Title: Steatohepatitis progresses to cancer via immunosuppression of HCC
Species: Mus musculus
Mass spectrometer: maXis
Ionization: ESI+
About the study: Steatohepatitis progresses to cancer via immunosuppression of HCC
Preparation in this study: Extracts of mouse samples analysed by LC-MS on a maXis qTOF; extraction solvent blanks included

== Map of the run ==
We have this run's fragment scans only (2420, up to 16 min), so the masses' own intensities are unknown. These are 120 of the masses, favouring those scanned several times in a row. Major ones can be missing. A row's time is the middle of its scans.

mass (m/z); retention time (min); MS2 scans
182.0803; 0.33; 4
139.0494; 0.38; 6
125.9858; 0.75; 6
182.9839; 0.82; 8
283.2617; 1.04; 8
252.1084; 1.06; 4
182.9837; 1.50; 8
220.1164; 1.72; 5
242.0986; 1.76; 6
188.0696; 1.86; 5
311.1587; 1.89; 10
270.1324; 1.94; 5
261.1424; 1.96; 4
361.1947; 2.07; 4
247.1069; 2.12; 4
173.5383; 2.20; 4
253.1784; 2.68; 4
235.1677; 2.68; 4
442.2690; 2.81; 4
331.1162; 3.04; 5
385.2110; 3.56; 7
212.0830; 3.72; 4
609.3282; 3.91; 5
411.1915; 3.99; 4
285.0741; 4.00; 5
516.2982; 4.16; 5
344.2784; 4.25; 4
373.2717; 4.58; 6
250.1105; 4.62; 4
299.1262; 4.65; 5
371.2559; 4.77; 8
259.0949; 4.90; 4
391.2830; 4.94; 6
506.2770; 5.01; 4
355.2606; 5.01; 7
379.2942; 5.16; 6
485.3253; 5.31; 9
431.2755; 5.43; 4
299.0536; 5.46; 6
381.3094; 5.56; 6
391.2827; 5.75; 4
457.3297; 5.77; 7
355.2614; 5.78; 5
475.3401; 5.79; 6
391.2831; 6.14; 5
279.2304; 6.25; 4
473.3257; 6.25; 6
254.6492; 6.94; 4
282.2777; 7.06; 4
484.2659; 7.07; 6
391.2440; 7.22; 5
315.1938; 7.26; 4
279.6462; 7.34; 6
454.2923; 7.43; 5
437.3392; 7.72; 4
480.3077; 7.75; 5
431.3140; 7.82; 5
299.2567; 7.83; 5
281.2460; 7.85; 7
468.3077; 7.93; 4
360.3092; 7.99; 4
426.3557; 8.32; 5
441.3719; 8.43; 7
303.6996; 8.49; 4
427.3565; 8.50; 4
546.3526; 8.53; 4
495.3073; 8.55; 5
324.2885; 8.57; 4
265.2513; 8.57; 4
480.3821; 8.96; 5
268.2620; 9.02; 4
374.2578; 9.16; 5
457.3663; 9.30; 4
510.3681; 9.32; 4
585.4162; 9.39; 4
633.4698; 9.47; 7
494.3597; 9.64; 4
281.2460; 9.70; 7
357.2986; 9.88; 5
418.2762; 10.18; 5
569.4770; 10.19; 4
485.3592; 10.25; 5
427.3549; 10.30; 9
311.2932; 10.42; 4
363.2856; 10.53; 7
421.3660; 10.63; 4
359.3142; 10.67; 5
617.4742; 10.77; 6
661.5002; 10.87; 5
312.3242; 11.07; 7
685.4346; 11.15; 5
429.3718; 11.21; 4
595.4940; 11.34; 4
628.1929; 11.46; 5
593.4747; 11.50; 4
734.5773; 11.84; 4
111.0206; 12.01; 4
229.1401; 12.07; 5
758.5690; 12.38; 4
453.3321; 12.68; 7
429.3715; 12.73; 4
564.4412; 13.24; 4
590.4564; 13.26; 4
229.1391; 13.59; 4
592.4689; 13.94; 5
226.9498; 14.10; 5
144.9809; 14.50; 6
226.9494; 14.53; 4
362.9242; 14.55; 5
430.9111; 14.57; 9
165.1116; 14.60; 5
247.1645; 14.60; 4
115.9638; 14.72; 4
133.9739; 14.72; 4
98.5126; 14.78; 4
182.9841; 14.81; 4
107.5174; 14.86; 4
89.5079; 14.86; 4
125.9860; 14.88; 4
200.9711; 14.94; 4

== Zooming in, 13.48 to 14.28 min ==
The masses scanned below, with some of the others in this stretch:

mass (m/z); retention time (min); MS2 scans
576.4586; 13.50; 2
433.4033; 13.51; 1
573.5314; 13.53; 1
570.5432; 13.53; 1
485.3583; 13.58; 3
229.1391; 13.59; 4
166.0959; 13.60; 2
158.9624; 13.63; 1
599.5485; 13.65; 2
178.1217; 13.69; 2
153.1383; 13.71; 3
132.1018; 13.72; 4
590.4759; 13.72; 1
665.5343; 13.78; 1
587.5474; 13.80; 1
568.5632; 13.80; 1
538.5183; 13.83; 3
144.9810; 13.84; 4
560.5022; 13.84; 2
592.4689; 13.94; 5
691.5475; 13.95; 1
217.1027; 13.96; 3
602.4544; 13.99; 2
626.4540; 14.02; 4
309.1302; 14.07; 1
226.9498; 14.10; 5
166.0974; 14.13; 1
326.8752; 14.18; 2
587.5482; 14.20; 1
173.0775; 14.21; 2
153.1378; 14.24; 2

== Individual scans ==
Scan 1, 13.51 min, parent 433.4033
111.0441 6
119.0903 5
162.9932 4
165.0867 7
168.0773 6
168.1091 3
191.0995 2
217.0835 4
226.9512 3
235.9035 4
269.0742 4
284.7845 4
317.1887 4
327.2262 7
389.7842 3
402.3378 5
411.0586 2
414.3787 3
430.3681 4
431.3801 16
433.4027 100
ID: Ion formula C29H53O2+; adduct and structure open. A better scan would help confirm this.

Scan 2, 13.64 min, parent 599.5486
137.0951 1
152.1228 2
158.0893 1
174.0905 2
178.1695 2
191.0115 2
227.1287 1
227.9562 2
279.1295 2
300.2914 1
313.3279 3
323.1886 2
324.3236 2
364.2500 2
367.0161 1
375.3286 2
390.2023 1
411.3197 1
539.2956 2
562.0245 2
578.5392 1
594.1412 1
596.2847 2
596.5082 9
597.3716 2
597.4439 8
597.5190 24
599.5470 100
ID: Ion formula probably C37H72N2NaO2+. Another ion of the same compound would help confirm this.

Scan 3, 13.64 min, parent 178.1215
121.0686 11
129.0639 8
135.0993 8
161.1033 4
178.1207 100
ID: Ion formula probably C11H16NO+.

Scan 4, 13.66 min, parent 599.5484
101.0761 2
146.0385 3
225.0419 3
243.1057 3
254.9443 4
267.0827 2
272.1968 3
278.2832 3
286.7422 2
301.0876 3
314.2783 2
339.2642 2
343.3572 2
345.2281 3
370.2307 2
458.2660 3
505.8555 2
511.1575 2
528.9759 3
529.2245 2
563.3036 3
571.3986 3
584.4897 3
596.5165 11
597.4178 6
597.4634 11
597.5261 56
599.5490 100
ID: Ion formula probably C37H72N2NaO2+. Another ion of the same compound would help confirm this.

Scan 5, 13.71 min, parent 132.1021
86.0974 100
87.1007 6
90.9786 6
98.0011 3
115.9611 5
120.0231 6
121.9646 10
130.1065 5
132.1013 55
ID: Ion formula C6H14NO2+; adduct and structure open. A better scan would help confirm this.

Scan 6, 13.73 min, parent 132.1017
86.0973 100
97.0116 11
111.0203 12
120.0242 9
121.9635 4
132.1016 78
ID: Ion formula probably C6H14NO2+. A better scan would help confirm this.

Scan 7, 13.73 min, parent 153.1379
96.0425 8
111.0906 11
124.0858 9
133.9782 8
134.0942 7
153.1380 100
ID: Ion formula C9H17N2+; adduct and structure open.

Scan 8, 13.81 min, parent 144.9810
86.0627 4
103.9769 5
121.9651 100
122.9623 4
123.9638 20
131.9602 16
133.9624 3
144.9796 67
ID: Likely inorganic or metal-containing ion.

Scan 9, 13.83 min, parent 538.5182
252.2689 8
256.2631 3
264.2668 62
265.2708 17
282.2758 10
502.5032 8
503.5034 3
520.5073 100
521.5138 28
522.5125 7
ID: Fragments are those of a ceramide. Mass fits Cer 18:1;O2/16:0, C34H67NO3, as [M+H]+.
Peak formulas, by exact mass:
  264.2668 = C18H34N+
  282.2758 = C18H36NO+
  520.5073 = C34H66NO2+

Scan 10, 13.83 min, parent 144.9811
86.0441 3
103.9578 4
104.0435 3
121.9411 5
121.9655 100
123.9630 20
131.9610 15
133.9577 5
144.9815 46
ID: Likely inorganic or metal-containing ion.

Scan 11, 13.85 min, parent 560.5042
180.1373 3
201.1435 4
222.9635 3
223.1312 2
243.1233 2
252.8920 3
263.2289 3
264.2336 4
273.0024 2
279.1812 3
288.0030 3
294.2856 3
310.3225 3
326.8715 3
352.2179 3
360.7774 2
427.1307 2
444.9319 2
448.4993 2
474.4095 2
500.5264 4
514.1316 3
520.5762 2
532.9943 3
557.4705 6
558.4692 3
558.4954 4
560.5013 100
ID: Appears at about the same time as scan 9, and the two masses fit one molecule, C34H67NO3, as [M+H]+ there and [M+Na]+ here. Going by this scan only: Ion formula probably C36H66NO3+. A better scan would help confirm this.

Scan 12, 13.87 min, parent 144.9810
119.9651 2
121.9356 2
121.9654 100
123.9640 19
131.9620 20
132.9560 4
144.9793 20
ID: Likely inorganic or metal-containing ion.

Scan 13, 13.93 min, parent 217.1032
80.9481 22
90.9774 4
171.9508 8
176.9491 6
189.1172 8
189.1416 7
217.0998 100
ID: Likely inorganic or metal-containing ion. A better scan would help confirm this.

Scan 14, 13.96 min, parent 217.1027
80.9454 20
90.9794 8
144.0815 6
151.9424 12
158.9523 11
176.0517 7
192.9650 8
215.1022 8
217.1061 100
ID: Likely inorganic or metal-containing ion. A better scan would help confirm this.

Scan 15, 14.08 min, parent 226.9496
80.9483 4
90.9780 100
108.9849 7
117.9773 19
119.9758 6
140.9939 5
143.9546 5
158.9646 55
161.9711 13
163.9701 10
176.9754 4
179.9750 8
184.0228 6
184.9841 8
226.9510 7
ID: Likely salt cluster ion.

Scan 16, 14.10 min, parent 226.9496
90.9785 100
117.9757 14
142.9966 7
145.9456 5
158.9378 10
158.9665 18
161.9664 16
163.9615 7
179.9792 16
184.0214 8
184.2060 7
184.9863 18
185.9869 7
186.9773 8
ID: Likely salt cluster ion.

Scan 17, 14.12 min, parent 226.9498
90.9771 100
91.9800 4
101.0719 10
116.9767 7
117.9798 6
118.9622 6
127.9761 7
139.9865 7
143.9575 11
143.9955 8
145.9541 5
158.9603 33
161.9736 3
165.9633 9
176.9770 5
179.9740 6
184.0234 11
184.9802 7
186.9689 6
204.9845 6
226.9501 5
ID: Likely salt cluster ion.

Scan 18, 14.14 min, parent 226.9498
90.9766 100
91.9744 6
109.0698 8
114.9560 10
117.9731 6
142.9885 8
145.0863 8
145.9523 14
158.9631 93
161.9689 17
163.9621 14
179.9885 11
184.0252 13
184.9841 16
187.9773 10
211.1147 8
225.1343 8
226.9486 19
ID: Likely salt cluster ion.

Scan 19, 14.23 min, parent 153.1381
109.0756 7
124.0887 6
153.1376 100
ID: Ion formula probably C9H17N2+. A better scan would help confirm this.
Peak formulas, by exact mass:
  109.0756 = C6H9N2+
  153.1376 = C9H17N2+ precursor

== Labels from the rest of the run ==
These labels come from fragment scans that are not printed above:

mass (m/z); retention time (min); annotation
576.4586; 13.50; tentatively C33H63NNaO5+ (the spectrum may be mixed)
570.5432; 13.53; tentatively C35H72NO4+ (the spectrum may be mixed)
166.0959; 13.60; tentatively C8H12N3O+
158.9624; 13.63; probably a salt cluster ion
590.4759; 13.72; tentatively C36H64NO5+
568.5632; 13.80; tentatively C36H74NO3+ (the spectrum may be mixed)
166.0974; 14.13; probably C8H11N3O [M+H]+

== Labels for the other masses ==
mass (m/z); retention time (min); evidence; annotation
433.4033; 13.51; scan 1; probably C29H53O2+
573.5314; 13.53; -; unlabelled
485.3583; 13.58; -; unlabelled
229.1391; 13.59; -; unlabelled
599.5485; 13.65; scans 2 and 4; tentatively C37H72N2NaO2+
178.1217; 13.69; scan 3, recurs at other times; tentatively C11H16NO+ (perhaps background, or a peak's tail)
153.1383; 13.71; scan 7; probably C9H17N2+
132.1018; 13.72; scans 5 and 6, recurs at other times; probably C6H14NO2+ (perhaps background, or a peak's tail)
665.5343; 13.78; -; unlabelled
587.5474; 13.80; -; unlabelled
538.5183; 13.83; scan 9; Cer 18:1;O2/16:0, C34H67NO3 [M+H]+
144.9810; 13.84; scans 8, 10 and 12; probably an inorganic or metal-containing ion
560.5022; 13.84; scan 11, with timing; tentatively C36H66NO3+, though it may just be [M+Na]+ of the molecule that gives 538.5183 (Cer 18:1;O2/16:0)
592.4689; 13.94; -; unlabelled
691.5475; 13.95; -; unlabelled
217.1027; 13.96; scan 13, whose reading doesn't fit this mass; unlabelled
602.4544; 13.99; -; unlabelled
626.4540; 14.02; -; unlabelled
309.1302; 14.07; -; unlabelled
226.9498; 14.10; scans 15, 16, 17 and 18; probably a salt cluster ion
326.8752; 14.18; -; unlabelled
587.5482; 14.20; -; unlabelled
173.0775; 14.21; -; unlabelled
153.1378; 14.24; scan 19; tentatively C9H17N2+